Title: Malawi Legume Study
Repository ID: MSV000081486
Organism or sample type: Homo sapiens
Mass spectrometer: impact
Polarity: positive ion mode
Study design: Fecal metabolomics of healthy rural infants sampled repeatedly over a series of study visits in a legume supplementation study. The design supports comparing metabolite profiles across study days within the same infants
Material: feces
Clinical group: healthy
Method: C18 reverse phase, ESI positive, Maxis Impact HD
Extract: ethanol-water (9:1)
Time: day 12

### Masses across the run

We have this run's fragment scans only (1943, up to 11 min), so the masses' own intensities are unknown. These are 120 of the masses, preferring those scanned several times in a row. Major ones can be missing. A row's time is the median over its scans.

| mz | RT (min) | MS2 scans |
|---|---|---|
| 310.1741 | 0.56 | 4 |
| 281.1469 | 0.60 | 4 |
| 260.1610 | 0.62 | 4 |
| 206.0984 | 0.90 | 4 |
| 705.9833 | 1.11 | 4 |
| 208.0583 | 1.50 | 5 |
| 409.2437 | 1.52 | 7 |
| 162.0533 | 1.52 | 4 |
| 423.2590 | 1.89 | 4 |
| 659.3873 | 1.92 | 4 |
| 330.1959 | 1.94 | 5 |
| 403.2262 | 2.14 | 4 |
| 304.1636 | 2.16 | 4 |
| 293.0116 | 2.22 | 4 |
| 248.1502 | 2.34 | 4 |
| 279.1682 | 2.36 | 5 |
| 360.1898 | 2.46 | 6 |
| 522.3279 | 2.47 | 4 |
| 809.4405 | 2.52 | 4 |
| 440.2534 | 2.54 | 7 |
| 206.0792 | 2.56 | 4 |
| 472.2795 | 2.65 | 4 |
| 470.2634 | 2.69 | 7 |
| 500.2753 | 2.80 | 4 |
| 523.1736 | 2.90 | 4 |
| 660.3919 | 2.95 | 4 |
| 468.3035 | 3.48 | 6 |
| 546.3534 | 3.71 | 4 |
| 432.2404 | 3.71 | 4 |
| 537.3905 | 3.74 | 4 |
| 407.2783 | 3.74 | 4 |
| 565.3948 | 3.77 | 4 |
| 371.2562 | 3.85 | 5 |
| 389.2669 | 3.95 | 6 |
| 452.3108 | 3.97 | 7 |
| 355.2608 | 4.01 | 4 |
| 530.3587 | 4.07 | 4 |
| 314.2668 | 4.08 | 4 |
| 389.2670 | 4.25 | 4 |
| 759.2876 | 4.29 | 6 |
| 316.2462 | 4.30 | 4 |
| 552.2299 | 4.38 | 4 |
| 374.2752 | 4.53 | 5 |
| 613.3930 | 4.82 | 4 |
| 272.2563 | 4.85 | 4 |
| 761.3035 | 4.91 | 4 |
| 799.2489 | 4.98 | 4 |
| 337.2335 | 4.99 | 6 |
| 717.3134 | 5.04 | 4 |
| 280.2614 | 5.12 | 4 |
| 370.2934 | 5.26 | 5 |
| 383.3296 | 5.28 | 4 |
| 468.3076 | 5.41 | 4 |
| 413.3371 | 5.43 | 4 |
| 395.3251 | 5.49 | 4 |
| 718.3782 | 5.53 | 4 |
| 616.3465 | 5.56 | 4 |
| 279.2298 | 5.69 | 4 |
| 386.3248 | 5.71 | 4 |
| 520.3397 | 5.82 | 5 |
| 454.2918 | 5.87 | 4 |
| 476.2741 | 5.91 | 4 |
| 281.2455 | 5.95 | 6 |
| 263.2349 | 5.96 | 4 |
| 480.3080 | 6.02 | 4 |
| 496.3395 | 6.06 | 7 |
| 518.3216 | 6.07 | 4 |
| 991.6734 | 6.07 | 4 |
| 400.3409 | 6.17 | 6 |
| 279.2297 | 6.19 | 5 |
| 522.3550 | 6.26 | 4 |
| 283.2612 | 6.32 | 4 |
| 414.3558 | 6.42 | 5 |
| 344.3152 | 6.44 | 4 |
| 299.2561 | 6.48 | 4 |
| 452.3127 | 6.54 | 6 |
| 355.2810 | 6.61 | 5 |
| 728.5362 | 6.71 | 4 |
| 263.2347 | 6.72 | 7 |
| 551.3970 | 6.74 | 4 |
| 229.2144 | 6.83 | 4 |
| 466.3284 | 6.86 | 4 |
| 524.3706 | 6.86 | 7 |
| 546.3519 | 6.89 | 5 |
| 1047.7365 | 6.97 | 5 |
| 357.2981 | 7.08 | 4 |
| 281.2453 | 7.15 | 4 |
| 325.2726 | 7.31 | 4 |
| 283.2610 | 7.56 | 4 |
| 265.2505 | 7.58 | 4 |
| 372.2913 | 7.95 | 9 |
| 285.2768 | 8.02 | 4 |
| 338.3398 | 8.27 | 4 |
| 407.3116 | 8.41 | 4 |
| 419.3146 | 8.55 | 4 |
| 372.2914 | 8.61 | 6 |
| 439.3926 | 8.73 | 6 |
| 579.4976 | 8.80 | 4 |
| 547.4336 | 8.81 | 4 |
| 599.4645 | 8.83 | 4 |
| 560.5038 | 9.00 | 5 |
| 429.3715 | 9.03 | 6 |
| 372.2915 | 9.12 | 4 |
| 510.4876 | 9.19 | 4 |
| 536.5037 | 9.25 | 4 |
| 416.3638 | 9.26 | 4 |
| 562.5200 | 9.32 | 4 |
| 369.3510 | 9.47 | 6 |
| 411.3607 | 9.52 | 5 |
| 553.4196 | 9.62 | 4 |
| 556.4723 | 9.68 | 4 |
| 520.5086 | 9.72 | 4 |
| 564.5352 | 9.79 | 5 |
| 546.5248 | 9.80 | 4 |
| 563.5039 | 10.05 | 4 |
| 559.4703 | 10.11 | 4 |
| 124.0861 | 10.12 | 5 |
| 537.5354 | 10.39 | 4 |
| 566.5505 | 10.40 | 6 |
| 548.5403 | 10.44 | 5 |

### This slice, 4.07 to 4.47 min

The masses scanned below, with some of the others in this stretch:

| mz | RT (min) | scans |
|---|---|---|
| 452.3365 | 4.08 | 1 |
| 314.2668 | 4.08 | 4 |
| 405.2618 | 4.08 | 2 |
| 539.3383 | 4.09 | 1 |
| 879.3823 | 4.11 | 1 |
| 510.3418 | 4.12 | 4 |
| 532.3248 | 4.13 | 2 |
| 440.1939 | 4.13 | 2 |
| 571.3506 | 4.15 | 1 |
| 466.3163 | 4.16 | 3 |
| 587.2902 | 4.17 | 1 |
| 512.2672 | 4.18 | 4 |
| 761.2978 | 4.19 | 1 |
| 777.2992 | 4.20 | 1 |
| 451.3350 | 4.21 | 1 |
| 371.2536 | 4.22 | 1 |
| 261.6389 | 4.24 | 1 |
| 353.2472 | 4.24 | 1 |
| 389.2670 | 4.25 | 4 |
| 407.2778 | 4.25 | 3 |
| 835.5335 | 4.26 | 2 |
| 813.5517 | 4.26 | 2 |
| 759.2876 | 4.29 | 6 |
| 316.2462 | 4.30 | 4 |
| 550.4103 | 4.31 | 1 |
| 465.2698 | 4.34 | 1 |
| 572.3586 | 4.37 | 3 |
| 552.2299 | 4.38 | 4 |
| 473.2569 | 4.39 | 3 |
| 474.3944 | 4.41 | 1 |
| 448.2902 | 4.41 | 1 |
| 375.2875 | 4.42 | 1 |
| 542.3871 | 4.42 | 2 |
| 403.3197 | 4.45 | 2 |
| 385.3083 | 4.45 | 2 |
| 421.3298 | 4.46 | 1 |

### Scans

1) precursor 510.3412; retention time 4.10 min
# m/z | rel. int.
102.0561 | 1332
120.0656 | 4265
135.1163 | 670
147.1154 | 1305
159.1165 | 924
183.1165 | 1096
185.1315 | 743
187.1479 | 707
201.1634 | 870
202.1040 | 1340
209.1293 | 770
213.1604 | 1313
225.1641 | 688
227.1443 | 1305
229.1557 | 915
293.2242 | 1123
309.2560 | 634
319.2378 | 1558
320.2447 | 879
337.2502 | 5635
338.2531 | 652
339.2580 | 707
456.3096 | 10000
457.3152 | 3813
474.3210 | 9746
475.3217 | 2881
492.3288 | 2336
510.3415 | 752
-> Level 3: C28H47NO7 | [M+H]+ | Thr-CA or isomer | CC(O)C(NC(=O)CCC(C)C1CCC2C3C(O)CC4CC(O)CCC4(C)C3CC(O)C12C)C(=O)O The isomer Thr-bMCA (CC(O)C(NC(=O)CCC(C)C1CCC2C3C(O)C(O)C4CC(O)CCC4(C)C3CCC12C)C(=O)O) fits about as well.
Peak formulas, by exact mass:
m/z 102.0561 C4H8NO2+
m/z 120.0656 C4H10NO3+
m/z 135.1163 C10H15+
m/z 147.1154 C11H15+
m/z 159.1165 C12H15+
m/z 183.1165 C14H15+
m/z 185.1315 C14H17+
m/z 187.1479 C14H19+
m/z 201.1634 C15H21+
m/z 225.1641 C17H21+
m/z 227.1443 C16H19O+
m/z 229.1557 C16H21O+
m/z 456.3096 C28H42NO4+ loss of 3 H2O
m/z 474.3210 C28H44NO5+ loss of 2 H2O
m/z 510.3415 C28H48NO7+ precursor

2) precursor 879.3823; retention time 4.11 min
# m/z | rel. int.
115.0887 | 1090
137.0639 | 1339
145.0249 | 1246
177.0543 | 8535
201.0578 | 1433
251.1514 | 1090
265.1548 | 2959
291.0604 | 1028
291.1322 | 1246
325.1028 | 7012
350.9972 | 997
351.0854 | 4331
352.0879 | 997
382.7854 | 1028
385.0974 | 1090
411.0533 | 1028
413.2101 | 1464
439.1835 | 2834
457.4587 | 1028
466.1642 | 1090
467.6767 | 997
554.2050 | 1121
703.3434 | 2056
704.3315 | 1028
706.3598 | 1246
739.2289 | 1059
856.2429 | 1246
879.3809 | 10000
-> Ion C48H55N4O12+, likely [M+H]+ of C48H54N4O12; structure open. A better scan would help confirm this. Confidence 0.76.
Peak formulas, by exact mass:
m/z 145.0249 C4H5N2O4+
m/z 177.0543 C10H9O3+
m/z 291.0604 C13H11N2O6+
m/z 739.2289 C38H35N4O12+ loss of C10H20
m/z 879.3809 C48H55N4O12+ precursor

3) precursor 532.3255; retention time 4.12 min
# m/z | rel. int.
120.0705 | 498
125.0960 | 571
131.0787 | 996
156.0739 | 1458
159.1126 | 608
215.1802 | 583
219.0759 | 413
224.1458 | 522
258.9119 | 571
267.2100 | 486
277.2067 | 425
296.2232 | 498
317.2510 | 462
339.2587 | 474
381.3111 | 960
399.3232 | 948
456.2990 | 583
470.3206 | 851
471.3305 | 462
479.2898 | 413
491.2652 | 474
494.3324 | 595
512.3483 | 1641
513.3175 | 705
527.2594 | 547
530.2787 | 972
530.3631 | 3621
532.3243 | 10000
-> Elutes with scan 1, and the two masses fit one molecule, C28H47NO7, as [M+H]+ there and [M+Na]+ here. The ion is then C28H47NNaO7+.

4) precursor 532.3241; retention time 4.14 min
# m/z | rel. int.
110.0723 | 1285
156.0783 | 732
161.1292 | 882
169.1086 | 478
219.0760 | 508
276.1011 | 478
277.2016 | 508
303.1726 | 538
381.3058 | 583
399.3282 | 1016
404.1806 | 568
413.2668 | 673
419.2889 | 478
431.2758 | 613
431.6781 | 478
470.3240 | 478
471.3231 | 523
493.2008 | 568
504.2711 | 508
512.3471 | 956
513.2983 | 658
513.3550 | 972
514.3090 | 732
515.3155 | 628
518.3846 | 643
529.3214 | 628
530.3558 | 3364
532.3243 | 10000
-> Elutes with scan 1, and the two masses fit one molecule, C28H47NO7, as [M+H]+ there and [M+Na]+ here. So this ion is probably C28H47NNaO7+.
Peak formulas, by exact mass:
m/z 156.0783 C9H11NNa+
m/z 277.2016 C14H29O5+
m/z 399.3282 C27H43O2+ loss of CH4NNaO5
m/z 470.3240 C27H45NNaO4+ loss of CH2O3
m/z 514.3090 C28H45NNaO6+ loss of H2O
m/z 532.3243 C28H47NNaO7+ precursor

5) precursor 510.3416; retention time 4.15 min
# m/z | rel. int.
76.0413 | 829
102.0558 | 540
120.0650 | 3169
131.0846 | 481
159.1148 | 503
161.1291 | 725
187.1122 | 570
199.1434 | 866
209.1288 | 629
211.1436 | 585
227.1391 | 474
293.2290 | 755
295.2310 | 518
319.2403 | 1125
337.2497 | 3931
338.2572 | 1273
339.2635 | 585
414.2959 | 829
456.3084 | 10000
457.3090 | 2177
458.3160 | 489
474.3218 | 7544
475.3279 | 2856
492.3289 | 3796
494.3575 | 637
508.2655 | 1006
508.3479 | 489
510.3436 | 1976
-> [M+H]+ of C28H47NO7; probably Thr-CA, CC(O)C(NC(=O)CCC(C)C1CCC2C3C(O)CC4CC(O)CCC4(C)C3CC(O)C12C)C(=O)O or a near isomer. Confidence 0.87. Likely class: Steroids and steroid derivatives.
Peak formulas, by exact mass:
m/z 102.0558 C4H8NO2+
m/z 120.0650 C4H10NO3+
m/z 131.0846 C10H11+
m/z 159.1148 C12H15+
m/z 187.1122 C13H15O+
m/z 293.2290 C15H33O5+
m/z 456.3084 C28H42NO4+ loss of 3 H2O
m/z 474.3218 C28H44NO5+ loss of 2 H2O
m/z 492.3289 C28H46NO6+ loss of H2O
m/z 510.3436 C28H48NO7+ precursor

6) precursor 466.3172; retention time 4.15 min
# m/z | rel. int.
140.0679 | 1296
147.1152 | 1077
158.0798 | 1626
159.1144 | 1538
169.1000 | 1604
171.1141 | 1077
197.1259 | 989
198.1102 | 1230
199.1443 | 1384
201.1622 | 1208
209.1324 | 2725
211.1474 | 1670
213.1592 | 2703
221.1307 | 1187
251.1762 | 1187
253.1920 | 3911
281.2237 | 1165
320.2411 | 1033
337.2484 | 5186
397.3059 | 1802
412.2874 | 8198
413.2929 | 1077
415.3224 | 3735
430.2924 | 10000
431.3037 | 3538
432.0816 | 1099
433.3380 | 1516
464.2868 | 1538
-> [M+H]+ of C26H43NO6; a weak lead is glycocholic acid, CC(CCC(=O)NCC(=O)O)C1CCC2C3C(O)CC4CC(O)CCC4(C)C3CC(O)C12C or something close to it. Confidence 0.64. Likely class: Steroids and steroid derivatives.
Peak formulas, by exact mass:
m/z 147.1152 C11H15+
m/z 158.0798 C7H12NO3+
m/z 169.1000 C13H13+
m/z 198.1102 C10H16NO3+
m/z 201.1622 C15H21+
m/z 209.1324 C16H17+
m/z 211.1474 C16H19+
m/z 221.1307 C17H17+
m/z 251.1762 C19H23+
m/z 253.1920 C19H25+
m/z 320.2411 C16H34NO5+ loss of C10H10O
m/z 337.2484 C24H33O+
m/z 412.2874 C26H38NO3+ loss of 3 H2O
m/z 430.2924 C26H40NO4+ loss of 2 H2O

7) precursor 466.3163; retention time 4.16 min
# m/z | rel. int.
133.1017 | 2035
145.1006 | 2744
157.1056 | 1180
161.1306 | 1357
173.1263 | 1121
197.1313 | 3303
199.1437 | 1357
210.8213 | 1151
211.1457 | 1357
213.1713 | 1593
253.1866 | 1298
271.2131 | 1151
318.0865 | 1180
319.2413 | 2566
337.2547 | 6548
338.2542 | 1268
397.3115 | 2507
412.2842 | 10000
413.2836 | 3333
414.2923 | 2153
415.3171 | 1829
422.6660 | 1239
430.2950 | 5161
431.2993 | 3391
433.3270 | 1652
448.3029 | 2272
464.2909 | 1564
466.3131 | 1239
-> Ion C26H44NO6+, likely [M+H]+ of C26H43NO6; structure open. Confidence 0.92. Likely class: Steroids and steroid derivatives.
Peak formulas, by exact mass:
m/z 133.1017 C10H13+
m/z 145.1006 C11H13+
m/z 161.1306 C12H17+
m/z 197.1313 C15H17+
m/z 211.1457 C16H19+
m/z 319.2413 C24H31+
m/z 338.2542 C16H36NO6+ loss of C10H8
m/z 412.2842 C26H38NO3+ loss of 3 H2O
m/z 413.2836 C23H41O6+ loss of C3H3N
m/z 430.2950 C26H40NO4+ loss of 2 H2O
m/z 448.3029 C26H42NO5+ loss of H2O
m/z 466.3131 C26H44NO6+ precursor
Possible structures for C26H43NO6 [M+H]+ (probability):
glycohyocholic acid, CC(CCC(=O)NCC(=O)O)C1CCC2C3C(O)C(O)C4CC(O)CCC4(C)C3CCC12C (0.18)
glycocholic acid, CC(CCC(=O)NCC(=O)O)C1CCC2C3C(O)CC4CC(O)CCC4(C)C3CC(O)C12C (0.13)
CC(CCC(=O)NCC(=O)O)C1CCC2C3(O)CCC4CC(O)CCC4(C)C3CC(O)C12C (0.07)
CC(CCC(=O)NCC(=O)O)C1CCC2C3CC(O)C4CC(O)CCC4(C)C3CC(O)C12C (0.03)
not listed (0.59)

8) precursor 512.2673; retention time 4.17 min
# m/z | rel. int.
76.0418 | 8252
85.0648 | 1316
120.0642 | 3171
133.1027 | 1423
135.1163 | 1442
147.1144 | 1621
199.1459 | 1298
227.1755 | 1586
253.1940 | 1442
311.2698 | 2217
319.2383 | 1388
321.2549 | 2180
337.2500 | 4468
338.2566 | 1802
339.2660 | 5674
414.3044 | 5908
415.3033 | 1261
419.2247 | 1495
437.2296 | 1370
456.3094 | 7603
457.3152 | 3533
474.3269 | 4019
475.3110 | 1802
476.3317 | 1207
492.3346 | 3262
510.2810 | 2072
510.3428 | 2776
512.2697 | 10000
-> Tentative composition C26H42NO7S+. A better scan would help confirm this. Some main peaks are unassigned, so the spectrum may be mixed.

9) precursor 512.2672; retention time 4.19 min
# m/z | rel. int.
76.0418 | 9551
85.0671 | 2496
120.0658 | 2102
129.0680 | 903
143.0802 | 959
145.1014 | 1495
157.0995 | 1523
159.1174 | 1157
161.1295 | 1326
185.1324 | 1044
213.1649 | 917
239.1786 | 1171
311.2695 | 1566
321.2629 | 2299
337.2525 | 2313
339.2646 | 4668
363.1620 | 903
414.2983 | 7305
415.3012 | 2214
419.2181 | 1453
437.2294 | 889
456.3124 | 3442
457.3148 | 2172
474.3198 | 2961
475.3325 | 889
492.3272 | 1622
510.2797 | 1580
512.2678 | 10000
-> Tentative composition C26H42NO7S+. A better scan would help confirm this.

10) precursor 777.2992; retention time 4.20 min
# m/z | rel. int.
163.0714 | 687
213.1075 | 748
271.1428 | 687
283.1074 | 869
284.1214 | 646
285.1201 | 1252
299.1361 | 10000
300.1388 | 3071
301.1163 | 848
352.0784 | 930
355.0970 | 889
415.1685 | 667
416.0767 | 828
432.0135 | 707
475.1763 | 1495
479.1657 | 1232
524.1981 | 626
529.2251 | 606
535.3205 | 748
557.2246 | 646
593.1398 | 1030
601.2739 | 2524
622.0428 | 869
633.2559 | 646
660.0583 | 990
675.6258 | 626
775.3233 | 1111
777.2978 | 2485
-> Tentative composition C39H45N4O13+. A better scan would help confirm this. Confidence 0.73.
Peak formulas, by exact mass:
m/z 163.0714 C5H11N2O4+
m/z 213.1075 C6H17N2O6+
m/z 271.1428 C16H19N2O2+
m/z 283.1074 C16H15N2O3+
m/z 284.1214 C12H18N3O5+
m/z 524.1981 C27H30N3O8+
m/z 593.1398 C29H25N2O12+ loss of C10H20N2O
m/z 777.2978 C39H45N4O13+ precursor

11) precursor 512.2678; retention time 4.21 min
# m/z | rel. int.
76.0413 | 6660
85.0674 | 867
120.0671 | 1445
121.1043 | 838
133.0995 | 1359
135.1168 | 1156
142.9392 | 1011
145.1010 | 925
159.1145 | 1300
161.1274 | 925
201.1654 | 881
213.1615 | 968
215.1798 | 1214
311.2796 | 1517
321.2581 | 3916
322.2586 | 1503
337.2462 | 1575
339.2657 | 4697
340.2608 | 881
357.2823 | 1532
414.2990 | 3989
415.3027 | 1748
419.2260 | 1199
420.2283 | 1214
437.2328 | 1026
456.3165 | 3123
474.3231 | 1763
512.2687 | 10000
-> Tentative composition C26H42NO7S+. Confidence 0.80. Likely class: Steroids and steroid derivatives.
Peak formulas, by exact mass:
m/z 133.0995 C10H13+
m/z 135.1168 C10H15+
m/z 145.1010 C11H13+
m/z 159.1145 C12H15+
m/z 213.1615 C16H21+
m/z 339.2657 C24H35O+ loss of C2H7NO6S
m/z 340.2608 C23H34NO+ loss of C3H8O6S
m/z 414.2990 C26H40NO3+ loss of H2O4S
m/z 419.2260 C24H35O4S+ loss of C2H7NO3
m/z 437.2328 C24H37O5S+ loss of C2H5NO2
m/z 512.2687 C26H42NO7S+ precursor

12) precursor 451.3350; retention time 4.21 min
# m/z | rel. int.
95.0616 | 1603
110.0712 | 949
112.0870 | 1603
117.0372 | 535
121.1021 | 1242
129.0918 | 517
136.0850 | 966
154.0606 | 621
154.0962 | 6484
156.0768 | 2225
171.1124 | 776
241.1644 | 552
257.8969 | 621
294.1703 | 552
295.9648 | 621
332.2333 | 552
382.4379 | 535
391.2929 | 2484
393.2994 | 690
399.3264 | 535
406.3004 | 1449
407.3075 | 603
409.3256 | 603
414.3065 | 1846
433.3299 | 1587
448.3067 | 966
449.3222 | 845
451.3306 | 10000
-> By mass alone: 121.1021 C9H13+, 95.0616 C5H7N2+.

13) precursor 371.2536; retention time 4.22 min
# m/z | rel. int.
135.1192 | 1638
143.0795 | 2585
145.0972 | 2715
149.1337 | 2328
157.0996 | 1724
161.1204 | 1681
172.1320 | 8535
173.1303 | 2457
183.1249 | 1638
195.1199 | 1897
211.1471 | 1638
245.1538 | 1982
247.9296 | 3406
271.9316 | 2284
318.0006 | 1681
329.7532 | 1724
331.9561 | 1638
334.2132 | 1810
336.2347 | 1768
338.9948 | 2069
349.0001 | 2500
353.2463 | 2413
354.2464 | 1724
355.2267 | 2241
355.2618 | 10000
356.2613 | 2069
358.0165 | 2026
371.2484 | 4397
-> Ion formula C24H35O3+; adduct and structure open. A better scan would help confirm this. Some main peaks are unassigned, so the spectrum may be mixed.

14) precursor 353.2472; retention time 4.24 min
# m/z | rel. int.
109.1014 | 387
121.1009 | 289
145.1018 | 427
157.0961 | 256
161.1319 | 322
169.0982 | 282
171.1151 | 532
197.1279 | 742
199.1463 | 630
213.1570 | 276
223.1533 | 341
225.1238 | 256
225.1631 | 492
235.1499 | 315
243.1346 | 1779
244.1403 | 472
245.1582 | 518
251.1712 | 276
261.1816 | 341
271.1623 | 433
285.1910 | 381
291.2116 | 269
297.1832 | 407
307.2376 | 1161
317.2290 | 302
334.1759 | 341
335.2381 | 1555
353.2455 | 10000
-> Tentative composition C24H33O2+. May be an in-source fragment. Confidence 0.59.
Peak formulas, by exact mass:
m/z 109.1014 C8H13+
m/z 121.1009 C9H13+
m/z 145.1018 C11H13+
m/z 161.1319 C12H17+ loss of C12H16O2
m/z 171.1151 C13H15+ loss of C11H18O2
m/z 199.1463 C15H19+ loss of C9H14O2
m/z 225.1631 C17H21+ loss of C7H12O2
m/z 235.1499 C18H19+ loss of C6H14O2
m/z 243.1346 C16H19O2+ loss of C8H14
m/z 261.1816 C17H25O2+ loss of C7H8
m/z 291.2116 C22H27+ loss of C2H6O2
m/z 297.1832 C20H25O2+ loss of C4H8
m/z 307.2376 C23H31+ loss of CH2O2
m/z 317.2290 C24H29+ loss of 2 H2O
m/z 335.2381 C24H31O+ loss of H2O
m/z 353.2455 C24H33O2+ precursor

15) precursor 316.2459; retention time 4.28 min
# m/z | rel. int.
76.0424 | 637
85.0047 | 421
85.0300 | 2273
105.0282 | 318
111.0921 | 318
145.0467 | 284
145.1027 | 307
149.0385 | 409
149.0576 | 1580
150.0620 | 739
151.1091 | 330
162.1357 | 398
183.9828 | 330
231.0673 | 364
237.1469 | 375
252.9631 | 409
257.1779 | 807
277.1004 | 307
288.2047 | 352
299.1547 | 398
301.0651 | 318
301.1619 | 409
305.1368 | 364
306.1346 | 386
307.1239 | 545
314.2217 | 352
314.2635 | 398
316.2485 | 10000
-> Ion formula C17H34NO4+; adduct and structure open. A better scan would help confirm this.

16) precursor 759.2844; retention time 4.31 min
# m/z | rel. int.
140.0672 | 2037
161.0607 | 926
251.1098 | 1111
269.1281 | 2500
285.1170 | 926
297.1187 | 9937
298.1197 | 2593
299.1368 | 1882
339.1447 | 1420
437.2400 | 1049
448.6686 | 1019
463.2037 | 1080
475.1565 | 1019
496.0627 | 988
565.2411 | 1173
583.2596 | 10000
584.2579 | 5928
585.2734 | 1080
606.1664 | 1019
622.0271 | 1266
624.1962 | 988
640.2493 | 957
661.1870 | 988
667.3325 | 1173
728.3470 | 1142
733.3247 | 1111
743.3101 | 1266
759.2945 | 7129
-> Ion C39H43N4O12+, likely [M+H]+ of C39H42N4O12; structure open. Confidence 0.77. Likely class: Tetrapyrroles and derivatives. A better scan would help confirm this.
Peak formulas, by exact mass:
m/z 161.0607 C10H9O2+
m/z 251.1098 C10H19O7+
m/z 269.1281 C16H17N2O2+
m/z 606.1664 C30H28N3O11+ loss of C9H15NO
m/z 624.1962 C34H30N3O9+ loss of C5H13NO3
m/z 661.1870 C36H29N4O9+

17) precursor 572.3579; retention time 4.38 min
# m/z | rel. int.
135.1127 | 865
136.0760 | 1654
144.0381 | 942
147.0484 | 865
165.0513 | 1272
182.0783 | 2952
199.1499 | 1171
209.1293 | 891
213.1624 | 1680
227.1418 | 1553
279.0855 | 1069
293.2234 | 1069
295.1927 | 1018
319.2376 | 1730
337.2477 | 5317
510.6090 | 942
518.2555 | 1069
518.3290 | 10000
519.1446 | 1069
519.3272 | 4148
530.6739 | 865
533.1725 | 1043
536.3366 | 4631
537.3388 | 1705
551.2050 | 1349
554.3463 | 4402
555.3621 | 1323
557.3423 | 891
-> [M+H]+ of C33H49NO7; a weak lead is Tyr-CA, CC(CCC(=O)NC(Cc1ccc(O)cc1)C(=O)O)C1CCC2C3C(O)CC4CC(O)CCC4(C)C3CC(O)C12C or something close to it. Confidence 0.58. Likely class: Steroids and steroid derivatives.
Peak formulas, by exact mass:
m/z 136.0760 C8H10NO+
m/z 209.1293 C16H17+
m/z 213.1624 C16H21+
m/z 227.1418 C16H19O+
m/z 279.0855 C14H15O6+
m/z 293.2234 C22H29+
m/z 319.2376 C24H31+
m/z 337.2477 C24H33O+
m/z 518.3290 C33H44NO4+ loss of 3 H2O
m/z 519.3272 C30H47O7+ loss of C3H3N
m/z 536.3366 C33H46NO5+ loss of 2 H2O
m/z 554.3463 C33H48NO6+ loss of H2O
Possible structures for C33H49NO7 [M+H]+ (probability):
Tyr-CA, CC(CCC(=O)NC(Cc1ccc(O)cc1)C(=O)O)C1CCC2C3C(O)CC4CC(O)CCC4(C)C3CC(O)C12C (0.23)
not listed (0.77)

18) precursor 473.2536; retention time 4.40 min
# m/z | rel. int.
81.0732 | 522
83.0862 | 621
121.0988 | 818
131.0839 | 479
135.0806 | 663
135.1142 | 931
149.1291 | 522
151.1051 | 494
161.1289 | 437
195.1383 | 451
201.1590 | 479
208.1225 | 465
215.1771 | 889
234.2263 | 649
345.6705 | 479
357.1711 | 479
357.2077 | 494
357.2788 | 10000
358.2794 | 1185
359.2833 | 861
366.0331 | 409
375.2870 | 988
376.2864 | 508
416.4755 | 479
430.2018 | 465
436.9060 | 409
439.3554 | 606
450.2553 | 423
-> Ion C24H41O7S+, likely [M+H]+ of C24H40O7S; structure open. Confidence 0.81. Likely class: Steroids and steroid derivatives.
Peak formulas, by exact mass:
m/z 83.0862 C6H11+
m/z 131.0839 C10H11+
m/z 135.0806 C9H11O+
m/z 195.1383 C12H19O2+
m/z 215.1771 C16H23+
m/z 357.1711 C18H29O5S+ loss of C6H12O2
m/z 357.2788 C21H41O2S+ loss of C3O5
m/z 375.2870 C24H39O3+ loss of H2O4S
Possible structures for C24H40O7S [M+H]+ (probability):
Chenodeoxycholic acid sulfate, CC(CCC(=O)O)C1CCC2C3C(OS(=O)(=O)O)CC4CC(O)CCC4(C)C3CCC12C (0.14)
not listed (0.86)

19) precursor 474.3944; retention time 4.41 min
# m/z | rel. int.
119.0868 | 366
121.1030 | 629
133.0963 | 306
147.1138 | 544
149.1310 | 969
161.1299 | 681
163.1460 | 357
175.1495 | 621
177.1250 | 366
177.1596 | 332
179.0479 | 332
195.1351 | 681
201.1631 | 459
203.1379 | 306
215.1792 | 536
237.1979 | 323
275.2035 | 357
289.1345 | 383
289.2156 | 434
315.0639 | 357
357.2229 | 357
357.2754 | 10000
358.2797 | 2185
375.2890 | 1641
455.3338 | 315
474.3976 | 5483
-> Tentative composition C30H52NO3+. Confidence 0.72.
Peak formulas, by exact mass:
m/z 149.1310 C11H17+
m/z 175.1495 C13H19+
m/z 195.1351 C12H19O2+
m/z 201.1631 C15H21+
m/z 215.1792 C16H23+
m/z 289.2156 C19H29O2+ loss of C11H23NO
m/z 357.2754 C24H37O2+ loss of C6H15NO
m/z 375.2890 C24H39O3+ loss of C6H13N
m/z 474.3976 C30H52NO3+ precursor
Possible structures for C30H48O3 [M+NH4]+ (probability):
Betulinic Acid, C=C(C)C1CCC2(C(=O)O)CCC3(C)C(CCC4C5(C)CCC(O)C(C)(C)C5CCC43C)C12 (0.26)
not listed (0.74)

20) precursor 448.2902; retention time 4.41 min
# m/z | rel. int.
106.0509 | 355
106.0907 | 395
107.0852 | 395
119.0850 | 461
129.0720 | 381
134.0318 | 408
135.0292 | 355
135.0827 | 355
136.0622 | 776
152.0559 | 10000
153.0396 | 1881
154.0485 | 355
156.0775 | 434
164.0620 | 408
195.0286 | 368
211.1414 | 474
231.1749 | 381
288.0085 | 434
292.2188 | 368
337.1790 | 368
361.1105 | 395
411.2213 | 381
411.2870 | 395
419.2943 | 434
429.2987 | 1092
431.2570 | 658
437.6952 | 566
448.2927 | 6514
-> Tentative composition C23H38N5O4+. Confidence 0.55.
Peak formulas, by exact mass:
m/z 119.0850 C9H11+
m/z 136.0622 C5H6N5+
m/z 152.0559 C5H6N5O+
m/z 153.0396 C5H5N4O2+
m/z 448.2927 C23H38N5O4+ precursor
Possible structures for C23H37N5O4 [M+H]+ (probability):
CCCCCCCCCCCCC(=O)OCC1CCC(n2cnc3c(=O)[nH]c(N)nc32)O1 (0.35)
not listed (0.65)

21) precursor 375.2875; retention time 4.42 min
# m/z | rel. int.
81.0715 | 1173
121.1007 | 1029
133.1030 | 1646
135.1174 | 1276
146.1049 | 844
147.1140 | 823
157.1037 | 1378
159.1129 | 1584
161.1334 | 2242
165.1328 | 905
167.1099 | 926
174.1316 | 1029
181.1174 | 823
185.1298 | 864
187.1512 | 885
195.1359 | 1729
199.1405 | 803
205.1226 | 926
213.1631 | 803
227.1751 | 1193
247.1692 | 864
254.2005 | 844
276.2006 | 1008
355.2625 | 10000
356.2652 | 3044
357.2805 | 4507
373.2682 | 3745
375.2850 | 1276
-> Ion formula C24H39O3+; adduct and structure open.

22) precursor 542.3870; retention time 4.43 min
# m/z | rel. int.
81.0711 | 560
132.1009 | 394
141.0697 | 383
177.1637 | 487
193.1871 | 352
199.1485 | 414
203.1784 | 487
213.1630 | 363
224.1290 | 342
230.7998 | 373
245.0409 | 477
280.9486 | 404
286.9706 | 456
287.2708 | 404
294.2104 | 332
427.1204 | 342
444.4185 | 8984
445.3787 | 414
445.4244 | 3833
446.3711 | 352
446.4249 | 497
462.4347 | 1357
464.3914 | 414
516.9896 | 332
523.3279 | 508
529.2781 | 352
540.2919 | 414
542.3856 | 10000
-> Ion C30H56NO5S+, likely [M+H]+ of C30H55NO5S; structure open. Confidence 0.86. Likely class: Steroids and steroid derivatives. A better scan would help confirm this.
Peak formulas, by exact mass:
m/z 81.0711 C6H9+
m/z 132.1009 C6H14NO2+
m/z 141.0697 C11H9+
m/z 177.1637 C13H21+
m/z 203.1784 C15H23+
m/z 213.1630 C16H21+
m/z 287.2708 C21H35+
m/z 444.4185 C30H54NO+ loss of H2O4S
m/z 464.3914 C29H54NOS+ loss of CH2O4
m/z 542.3856 C30H56NO5S+ precursor

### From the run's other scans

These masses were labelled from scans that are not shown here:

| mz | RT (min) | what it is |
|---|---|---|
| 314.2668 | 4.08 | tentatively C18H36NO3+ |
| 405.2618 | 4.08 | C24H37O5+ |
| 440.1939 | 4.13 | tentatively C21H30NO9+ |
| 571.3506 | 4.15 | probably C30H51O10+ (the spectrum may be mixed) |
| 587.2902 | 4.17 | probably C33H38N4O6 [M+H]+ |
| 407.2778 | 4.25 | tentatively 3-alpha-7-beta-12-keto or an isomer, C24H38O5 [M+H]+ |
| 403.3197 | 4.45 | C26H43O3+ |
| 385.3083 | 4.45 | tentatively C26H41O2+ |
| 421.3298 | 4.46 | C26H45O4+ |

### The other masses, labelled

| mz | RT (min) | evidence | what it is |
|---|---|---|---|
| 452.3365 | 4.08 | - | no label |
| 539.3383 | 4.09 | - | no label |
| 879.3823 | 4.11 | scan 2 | probably C48H54N4O12 [M+H]+ |
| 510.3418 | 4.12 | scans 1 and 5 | likely Thr-CA or an isomer, C28H47NO7 [M+H]+ |
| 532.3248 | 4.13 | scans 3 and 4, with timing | probably [M+Na]+ of the molecule that gives 510.3418 (likely Thr-CA or an isomer) |
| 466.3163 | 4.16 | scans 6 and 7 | tentatively glycocholic acid or an isomer, C26H43NO6 [M+H]+ |
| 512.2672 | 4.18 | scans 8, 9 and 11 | tentatively C26H42NO7S+ (the spectrum may be mixed) |
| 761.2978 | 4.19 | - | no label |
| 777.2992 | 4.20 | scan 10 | tentatively C39H45N4O13+ |
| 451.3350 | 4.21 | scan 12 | no label |
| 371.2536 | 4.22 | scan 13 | probably C24H35O3+ (the spectrum may be mixed) |
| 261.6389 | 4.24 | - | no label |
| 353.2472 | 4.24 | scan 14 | tentatively C24H33O2+ |
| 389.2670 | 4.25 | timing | probably [M+H-H2O]+ of the molecule that gives 407.2778 (tentatively 3-alpha-7-beta-12-keto or an isomer) |
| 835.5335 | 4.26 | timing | probably [2M+Na]+ of the molecule that gives 407.2778 (tentatively 3-alpha-7-beta-12-keto or an isomer) |
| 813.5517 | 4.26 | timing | probably [2M+H]+ of the molecule that gives 407.2778 (tentatively 3-alpha-7-beta-12-keto or an isomer) |
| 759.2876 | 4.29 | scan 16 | probably C39H42N4O12 [M+H]+ |
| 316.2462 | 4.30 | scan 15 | probably C17H34NO4+ |
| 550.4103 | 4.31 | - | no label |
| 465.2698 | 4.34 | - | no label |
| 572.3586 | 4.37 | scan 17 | tentatively Tyr-CA or an isomer, C33H49NO7 [M+H]+ |
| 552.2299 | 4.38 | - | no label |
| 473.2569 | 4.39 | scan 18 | probably C24H40O7S [M+H]+ |
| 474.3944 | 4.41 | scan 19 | tentatively C30H52NO3+ |
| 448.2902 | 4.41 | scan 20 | tentatively C23H38N5O4+ |
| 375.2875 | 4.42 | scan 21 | probably C24H39O3+ |
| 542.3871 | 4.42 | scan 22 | probably C30H55NO5S [M+H]+ |

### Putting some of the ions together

- At 4.12 min, 2 masses probably come from one molecule, likely Thr-CA or an isomer (C28H47NO7): 510.3418 [M+H]+ and 532.3248 [M+Na]+.
- At 4.25 min, 4 masses probably come from one molecule, tentatively 3-alpha-7-beta-12-keto or an isomer (C24H38O5): 407.2778 [M+H]+, 389.2670 [M+H-H2O]+, 813.5517 [2M+H]+ and 835.5335 [2M+Na]+.